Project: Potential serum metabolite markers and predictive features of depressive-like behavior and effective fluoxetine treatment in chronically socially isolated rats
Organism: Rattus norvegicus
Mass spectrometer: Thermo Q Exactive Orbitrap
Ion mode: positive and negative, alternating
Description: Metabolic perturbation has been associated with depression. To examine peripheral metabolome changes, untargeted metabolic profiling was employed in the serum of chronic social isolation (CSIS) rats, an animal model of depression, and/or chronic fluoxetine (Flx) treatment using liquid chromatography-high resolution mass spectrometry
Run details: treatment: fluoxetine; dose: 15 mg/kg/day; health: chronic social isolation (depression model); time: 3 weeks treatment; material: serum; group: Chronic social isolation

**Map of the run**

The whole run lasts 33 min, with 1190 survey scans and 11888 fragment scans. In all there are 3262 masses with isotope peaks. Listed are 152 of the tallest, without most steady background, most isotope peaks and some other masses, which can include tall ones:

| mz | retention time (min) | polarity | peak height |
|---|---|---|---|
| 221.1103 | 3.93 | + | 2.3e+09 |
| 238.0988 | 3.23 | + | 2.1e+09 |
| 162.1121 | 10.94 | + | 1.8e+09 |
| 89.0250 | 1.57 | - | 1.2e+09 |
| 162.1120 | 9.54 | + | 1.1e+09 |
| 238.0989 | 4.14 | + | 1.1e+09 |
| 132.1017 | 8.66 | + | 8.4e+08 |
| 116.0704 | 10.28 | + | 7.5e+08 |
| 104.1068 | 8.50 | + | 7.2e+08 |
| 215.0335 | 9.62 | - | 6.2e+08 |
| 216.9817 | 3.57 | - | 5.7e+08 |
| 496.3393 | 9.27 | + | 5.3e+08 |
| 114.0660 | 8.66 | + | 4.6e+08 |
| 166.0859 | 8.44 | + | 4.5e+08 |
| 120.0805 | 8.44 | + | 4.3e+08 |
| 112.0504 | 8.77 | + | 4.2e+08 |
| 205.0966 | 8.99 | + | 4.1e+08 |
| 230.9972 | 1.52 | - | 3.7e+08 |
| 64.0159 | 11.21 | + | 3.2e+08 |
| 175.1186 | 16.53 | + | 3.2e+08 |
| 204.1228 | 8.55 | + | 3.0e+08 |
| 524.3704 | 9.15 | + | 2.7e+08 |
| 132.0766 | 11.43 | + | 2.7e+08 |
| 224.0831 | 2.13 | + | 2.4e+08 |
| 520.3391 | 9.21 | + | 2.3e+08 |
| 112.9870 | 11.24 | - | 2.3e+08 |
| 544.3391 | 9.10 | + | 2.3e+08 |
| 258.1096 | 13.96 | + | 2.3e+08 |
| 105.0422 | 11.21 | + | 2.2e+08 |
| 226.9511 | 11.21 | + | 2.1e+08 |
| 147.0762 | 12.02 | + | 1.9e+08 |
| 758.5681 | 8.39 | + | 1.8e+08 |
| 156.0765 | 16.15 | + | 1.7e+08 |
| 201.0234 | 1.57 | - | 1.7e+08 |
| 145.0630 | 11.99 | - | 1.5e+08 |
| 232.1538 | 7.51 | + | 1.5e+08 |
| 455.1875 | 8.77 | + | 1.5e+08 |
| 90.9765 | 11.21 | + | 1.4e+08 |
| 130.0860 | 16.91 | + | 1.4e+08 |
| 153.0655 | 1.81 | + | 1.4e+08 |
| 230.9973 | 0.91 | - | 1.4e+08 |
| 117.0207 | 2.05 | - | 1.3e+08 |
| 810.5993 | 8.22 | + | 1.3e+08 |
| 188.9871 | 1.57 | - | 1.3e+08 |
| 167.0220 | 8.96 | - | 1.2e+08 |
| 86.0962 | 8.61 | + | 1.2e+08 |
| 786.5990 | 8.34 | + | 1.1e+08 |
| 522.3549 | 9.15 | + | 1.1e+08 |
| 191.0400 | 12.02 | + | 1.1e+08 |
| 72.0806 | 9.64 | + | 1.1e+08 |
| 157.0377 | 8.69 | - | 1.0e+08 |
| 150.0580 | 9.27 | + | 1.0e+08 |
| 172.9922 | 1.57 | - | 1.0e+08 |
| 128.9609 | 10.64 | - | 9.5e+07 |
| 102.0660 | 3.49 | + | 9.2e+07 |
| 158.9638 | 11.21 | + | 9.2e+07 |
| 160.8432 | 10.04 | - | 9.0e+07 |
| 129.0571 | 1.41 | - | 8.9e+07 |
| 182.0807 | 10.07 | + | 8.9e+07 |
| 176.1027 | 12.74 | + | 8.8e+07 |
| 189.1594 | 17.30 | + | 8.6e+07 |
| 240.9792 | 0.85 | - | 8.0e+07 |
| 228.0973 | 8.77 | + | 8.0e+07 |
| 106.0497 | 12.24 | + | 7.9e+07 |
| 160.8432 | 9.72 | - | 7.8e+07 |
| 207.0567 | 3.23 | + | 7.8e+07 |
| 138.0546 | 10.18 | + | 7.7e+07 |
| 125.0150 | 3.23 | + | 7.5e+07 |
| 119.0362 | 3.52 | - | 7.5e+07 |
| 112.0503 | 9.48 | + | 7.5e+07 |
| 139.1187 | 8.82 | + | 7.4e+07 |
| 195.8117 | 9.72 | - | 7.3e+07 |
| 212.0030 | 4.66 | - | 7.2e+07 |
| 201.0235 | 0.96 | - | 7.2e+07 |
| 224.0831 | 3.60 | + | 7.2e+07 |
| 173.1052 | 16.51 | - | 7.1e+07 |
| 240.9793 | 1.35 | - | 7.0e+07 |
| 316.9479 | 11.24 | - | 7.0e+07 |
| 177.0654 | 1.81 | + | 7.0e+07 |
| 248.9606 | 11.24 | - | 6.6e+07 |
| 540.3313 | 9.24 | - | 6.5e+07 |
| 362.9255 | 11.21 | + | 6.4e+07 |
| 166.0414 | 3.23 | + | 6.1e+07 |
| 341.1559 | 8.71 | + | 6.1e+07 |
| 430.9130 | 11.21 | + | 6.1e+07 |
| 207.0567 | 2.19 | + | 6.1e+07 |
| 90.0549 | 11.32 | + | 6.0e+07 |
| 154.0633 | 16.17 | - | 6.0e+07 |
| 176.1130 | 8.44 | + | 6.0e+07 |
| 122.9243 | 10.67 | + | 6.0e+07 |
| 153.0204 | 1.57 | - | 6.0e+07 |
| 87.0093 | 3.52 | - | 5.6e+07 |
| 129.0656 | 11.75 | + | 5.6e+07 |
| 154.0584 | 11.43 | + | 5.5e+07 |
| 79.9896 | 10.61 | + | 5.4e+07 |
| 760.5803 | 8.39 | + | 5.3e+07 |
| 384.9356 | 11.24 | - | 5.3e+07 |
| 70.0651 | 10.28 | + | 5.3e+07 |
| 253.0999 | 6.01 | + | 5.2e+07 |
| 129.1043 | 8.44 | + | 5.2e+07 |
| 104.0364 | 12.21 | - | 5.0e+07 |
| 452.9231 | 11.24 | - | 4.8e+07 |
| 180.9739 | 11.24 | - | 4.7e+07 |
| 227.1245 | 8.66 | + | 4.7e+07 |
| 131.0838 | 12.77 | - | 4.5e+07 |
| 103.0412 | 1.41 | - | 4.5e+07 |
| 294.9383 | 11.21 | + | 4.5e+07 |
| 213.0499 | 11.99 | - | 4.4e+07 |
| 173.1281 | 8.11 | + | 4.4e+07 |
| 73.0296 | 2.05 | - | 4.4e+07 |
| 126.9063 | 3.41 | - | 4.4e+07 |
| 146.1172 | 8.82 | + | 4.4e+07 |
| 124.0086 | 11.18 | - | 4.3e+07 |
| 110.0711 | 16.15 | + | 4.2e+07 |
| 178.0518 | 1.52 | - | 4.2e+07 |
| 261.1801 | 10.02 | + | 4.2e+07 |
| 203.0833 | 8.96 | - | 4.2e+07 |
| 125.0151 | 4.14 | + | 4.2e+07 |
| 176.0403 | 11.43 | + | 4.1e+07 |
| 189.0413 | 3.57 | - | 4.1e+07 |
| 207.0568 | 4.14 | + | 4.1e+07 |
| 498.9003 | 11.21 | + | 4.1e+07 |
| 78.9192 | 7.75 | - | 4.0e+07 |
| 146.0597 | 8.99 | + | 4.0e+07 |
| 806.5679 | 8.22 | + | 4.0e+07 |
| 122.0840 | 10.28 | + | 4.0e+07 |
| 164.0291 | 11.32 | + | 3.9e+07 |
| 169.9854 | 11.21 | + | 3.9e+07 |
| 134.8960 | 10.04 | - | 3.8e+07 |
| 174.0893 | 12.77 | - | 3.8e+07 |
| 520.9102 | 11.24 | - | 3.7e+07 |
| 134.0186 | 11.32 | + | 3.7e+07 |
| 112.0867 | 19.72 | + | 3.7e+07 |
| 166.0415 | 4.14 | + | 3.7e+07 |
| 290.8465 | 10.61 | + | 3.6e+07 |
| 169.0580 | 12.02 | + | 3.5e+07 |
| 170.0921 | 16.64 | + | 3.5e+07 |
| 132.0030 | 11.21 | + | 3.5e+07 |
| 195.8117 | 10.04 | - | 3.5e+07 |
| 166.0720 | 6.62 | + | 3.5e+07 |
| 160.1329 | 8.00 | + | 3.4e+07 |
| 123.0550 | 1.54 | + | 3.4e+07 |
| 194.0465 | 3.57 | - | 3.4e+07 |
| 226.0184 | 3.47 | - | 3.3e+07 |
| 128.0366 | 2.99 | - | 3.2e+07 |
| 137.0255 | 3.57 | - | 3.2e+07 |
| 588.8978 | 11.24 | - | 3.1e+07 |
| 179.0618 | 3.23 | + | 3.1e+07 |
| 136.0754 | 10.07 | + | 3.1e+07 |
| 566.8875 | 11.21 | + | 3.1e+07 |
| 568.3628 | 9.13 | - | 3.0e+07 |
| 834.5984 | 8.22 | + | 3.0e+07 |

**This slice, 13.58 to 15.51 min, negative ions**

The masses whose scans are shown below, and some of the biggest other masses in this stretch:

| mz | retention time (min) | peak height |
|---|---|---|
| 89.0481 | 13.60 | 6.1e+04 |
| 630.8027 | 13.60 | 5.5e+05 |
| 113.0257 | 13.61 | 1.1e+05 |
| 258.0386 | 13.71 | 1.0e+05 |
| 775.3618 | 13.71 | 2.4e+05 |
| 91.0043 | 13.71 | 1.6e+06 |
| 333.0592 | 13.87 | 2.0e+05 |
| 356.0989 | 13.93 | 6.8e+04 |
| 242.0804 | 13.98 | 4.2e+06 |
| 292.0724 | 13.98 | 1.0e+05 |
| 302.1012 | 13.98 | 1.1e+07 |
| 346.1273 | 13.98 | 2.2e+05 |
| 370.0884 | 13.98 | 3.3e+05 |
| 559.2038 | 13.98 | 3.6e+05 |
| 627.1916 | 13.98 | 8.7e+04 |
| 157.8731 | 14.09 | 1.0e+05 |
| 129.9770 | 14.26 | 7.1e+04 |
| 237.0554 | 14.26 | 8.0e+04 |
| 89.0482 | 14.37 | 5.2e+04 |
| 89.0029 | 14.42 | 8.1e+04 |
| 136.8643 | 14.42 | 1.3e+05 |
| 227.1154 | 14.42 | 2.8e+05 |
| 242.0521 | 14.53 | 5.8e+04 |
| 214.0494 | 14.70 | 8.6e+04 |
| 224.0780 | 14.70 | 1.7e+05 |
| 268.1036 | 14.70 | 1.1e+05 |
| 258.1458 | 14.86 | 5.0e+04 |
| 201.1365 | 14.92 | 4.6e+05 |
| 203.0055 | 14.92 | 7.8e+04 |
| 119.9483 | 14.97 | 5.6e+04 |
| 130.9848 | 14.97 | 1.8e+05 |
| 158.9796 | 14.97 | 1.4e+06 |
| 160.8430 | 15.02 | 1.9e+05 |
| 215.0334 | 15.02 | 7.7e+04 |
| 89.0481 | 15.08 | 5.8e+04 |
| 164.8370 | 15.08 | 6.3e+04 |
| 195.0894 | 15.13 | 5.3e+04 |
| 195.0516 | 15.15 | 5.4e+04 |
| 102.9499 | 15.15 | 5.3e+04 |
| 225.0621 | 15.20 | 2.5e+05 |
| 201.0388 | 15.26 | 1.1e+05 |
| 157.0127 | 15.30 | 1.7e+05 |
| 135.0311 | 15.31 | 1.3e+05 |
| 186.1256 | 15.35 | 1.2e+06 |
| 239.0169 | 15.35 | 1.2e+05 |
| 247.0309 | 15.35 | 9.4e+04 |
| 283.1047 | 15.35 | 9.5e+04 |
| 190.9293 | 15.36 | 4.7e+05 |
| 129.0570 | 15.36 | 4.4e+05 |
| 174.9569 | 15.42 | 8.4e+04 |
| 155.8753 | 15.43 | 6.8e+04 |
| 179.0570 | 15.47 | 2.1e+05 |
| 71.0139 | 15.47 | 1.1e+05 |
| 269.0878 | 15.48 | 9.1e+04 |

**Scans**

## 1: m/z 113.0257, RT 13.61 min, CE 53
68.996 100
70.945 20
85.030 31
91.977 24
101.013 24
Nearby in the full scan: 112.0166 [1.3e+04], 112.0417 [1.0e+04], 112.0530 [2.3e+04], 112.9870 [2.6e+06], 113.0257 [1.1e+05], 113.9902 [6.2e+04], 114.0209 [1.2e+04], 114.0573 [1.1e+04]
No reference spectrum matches. No formula scored well. Precursor loses CO to 85.030. The spectrum may be mixed.

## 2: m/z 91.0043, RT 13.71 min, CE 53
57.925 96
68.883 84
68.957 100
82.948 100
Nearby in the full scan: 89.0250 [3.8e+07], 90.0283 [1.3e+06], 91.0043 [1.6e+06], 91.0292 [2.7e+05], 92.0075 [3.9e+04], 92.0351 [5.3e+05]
Reads as inorganic or metal-containing ion. Confidence 0.65.

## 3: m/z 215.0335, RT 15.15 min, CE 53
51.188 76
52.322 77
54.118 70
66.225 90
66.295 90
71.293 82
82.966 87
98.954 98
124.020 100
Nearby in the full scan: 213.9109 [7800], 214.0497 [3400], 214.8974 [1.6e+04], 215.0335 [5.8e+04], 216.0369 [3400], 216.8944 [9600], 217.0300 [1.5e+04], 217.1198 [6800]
Tentative composition C7H8ClN4O2-. This ion alone may not settle the call. Much of the strong signal is not assigned to this ion.

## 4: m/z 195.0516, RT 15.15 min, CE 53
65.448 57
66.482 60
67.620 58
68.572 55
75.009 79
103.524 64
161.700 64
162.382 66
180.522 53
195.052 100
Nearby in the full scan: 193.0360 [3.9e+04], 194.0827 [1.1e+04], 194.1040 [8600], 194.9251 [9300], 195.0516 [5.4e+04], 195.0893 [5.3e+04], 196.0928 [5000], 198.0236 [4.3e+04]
Tentative composition C7H7N4O3-. This ion alone may not settle the call. Much of the strong signal is not assigned to this ion. The spectrum may be mixed.

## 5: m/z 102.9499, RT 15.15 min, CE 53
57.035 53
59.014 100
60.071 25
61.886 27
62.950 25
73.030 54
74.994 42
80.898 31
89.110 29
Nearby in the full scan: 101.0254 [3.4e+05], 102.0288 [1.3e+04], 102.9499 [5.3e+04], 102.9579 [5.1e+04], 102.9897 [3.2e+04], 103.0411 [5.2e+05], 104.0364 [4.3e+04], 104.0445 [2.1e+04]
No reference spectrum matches. No formula scored well. The spectrum may be mixed.

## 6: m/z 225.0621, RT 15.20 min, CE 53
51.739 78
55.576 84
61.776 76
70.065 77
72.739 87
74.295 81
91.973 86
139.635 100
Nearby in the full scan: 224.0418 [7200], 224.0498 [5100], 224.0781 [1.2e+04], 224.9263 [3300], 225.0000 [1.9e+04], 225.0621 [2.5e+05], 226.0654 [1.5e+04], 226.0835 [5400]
Tentative composition C8H9N4O4-. This ion alone may not settle the call. Much of the strong signal is not assigned to this ion.

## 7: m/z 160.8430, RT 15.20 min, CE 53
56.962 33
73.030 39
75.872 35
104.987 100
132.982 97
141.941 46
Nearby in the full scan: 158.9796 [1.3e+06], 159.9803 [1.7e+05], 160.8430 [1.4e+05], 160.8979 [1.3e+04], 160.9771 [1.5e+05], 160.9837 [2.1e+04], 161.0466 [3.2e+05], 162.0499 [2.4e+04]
Reads as inorganic or metal-containing ion. Confidence 0.80. The spectrum may be mixed.

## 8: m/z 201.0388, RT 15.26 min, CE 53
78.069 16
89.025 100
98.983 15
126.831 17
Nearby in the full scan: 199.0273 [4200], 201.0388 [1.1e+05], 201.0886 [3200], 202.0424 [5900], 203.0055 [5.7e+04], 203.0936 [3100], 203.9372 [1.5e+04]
Tentative composition C7H6N4NaO2-. This ion alone may not settle the call. Confidence 0.74.

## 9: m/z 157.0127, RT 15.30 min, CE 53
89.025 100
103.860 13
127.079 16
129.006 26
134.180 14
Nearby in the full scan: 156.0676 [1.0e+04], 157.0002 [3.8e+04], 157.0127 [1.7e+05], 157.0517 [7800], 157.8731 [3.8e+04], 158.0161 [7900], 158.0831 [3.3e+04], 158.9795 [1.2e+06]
Tentative composition C5H2N4NaO-. This ion alone may not settle the call. Much of the strong signal is not assigned to this ion.

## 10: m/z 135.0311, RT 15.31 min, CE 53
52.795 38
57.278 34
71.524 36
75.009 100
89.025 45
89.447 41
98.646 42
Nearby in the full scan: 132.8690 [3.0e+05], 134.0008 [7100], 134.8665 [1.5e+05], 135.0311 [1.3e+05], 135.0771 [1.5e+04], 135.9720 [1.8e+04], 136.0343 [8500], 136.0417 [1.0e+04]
Tentative composition C5H3N4O-. This scan alone may not settle the call. Much of the strong signal is not assigned to this ion. The spectrum may be mixed.

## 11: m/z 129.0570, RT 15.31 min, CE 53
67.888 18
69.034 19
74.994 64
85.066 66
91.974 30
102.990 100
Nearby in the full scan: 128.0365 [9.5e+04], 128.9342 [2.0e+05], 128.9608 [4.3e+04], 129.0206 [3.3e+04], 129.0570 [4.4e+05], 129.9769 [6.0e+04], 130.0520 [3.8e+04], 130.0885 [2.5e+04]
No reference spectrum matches. No formula scored well.

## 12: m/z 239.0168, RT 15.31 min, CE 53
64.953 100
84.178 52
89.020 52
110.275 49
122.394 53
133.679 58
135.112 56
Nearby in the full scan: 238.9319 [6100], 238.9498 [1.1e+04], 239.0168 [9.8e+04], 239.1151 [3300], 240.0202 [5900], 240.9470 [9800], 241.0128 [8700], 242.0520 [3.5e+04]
Tentative composition C6H11N2O4S2-. Much of the strong signal is not assigned to this ion.

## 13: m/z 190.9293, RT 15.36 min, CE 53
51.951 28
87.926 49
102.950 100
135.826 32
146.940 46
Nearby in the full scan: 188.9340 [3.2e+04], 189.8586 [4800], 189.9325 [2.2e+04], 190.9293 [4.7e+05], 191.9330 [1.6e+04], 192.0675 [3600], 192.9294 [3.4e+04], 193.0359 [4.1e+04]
Reads as inorganic or metal-containing ion. Confidence 0.65.

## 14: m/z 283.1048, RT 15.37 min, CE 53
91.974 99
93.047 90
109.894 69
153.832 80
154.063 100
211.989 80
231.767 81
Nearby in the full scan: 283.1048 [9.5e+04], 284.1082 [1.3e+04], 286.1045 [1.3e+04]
The ion is C11H15N4O5-. This scan alone may not settle the call. Much of the strong signal is not assigned to this ion.

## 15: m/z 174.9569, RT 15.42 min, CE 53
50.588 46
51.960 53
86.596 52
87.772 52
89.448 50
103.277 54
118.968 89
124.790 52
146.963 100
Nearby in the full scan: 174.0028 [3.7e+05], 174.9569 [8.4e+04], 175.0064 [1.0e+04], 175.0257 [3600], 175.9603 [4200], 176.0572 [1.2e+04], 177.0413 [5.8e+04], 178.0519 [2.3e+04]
Reads as inorganic or metal-containing ion. This scan alone may not settle the call. Confidence 0.78.

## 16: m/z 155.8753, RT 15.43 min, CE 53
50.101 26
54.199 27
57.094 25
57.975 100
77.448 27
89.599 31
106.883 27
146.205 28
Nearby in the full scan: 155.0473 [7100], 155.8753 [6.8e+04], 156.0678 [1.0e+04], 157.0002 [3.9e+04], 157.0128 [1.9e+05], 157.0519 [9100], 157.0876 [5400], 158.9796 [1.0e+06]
Reads as inorganic or metal-containing ion. This scan alone may not settle the call. Confidence 0.78.

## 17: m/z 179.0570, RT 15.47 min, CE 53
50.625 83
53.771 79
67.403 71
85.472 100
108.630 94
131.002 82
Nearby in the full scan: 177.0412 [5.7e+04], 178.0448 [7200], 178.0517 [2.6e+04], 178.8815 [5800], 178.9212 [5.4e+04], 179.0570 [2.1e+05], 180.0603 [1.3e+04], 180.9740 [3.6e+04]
Tentative composition C7H7N4O2-. This scan alone may not settle the call. Much of the strong signal is not assigned to this ion.

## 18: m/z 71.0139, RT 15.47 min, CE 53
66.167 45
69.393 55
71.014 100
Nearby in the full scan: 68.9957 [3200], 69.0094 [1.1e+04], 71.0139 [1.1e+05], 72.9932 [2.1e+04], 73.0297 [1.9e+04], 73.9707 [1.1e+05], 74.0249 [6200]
Tentative composition C3H3O2-. This ion alone may not settle the call. Much of the strong signal is not assigned to this ion.

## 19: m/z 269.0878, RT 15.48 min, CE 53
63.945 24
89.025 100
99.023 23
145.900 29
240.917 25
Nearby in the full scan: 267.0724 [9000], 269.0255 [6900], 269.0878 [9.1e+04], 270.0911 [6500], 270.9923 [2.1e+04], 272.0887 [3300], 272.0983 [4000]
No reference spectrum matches. Tentative formulas, best first: C9H17O9-, score 0.22; C10H13N4O5-, score 0.10; C10H21O4S2-, score 0.10. Precursor loses C6H12O6 to 89.025.

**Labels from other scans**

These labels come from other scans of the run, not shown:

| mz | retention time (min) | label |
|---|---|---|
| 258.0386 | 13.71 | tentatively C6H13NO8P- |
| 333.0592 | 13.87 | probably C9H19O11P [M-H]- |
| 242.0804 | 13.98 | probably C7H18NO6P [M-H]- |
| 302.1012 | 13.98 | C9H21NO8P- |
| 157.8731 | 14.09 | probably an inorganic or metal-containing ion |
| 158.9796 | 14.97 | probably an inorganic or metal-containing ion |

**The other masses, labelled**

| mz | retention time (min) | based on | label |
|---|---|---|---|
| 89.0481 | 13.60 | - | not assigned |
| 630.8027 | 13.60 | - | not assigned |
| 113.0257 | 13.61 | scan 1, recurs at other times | not assigned (perhaps background, or a peak's tail) |
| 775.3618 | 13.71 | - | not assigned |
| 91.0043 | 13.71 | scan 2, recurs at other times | probably an inorganic or metal-containing ion (perhaps background, or a peak's tail) |
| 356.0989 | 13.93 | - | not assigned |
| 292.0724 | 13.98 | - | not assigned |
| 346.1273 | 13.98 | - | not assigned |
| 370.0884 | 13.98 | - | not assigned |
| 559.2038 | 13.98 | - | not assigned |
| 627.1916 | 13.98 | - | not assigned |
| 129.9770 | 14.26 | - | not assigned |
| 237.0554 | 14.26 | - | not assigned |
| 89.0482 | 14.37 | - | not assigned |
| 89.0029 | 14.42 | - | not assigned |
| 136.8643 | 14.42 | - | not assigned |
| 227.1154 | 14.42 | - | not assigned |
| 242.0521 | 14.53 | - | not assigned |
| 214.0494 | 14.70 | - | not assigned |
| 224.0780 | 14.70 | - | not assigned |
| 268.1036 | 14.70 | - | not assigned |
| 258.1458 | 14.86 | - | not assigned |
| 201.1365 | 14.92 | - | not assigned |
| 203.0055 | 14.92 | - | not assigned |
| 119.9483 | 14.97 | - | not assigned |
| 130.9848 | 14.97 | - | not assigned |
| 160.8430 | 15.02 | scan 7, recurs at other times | probably an inorganic or metal-containing ion (perhaps background, or a peak's tail) |
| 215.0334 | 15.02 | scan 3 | tentatively C7H8ClN4O2- (the spectrum may be mixed) |
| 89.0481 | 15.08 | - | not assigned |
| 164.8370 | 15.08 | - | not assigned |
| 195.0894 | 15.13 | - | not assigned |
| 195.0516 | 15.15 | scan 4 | tentatively C7H7N4O3- (the spectrum may be mixed) |
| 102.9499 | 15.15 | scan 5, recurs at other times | not assigned (perhaps background, or a peak's tail) |
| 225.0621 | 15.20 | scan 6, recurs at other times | tentatively C8H9N4O4- (the spectrum may be mixed) (perhaps background, or a peak's tail) |
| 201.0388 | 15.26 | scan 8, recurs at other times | tentatively C7H6N4NaO2- (perhaps background, or a peak's tail) |
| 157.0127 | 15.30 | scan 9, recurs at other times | tentatively C5H2N4NaO- (the spectrum may be mixed) (perhaps background, or a peak's tail) |
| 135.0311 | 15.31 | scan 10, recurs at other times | tentatively C5H3N4O- (the spectrum may be mixed) (perhaps background, or a peak's tail) |
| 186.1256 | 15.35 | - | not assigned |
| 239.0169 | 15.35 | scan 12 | tentatively C6H11N2O4S2- (the spectrum may be mixed) |
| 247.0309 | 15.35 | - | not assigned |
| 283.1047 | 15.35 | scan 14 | probably C11H15N4O5- (the spectrum may be mixed) |
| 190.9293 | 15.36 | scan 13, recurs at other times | probably an inorganic or metal-containing ion (perhaps background, or a peak's tail) |
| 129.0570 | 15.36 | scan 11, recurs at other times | not assigned (perhaps background, or a peak's tail) |
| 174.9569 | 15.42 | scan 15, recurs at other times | probably an inorganic or metal-containing ion (perhaps background, or a peak's tail) |
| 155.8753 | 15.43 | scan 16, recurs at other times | probably an inorganic or metal-containing ion (perhaps background, or a peak's tail) |
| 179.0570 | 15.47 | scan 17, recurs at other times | tentatively C7H7N4O2- (the spectrum may be mixed) (perhaps background, or a peak's tail) |
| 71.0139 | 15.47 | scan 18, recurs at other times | tentatively C3H3O2- (the spectrum may be mixed) (perhaps background, or a peak's tail) |
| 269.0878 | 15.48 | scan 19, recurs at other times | not assigned (perhaps background, or a peak's tail) |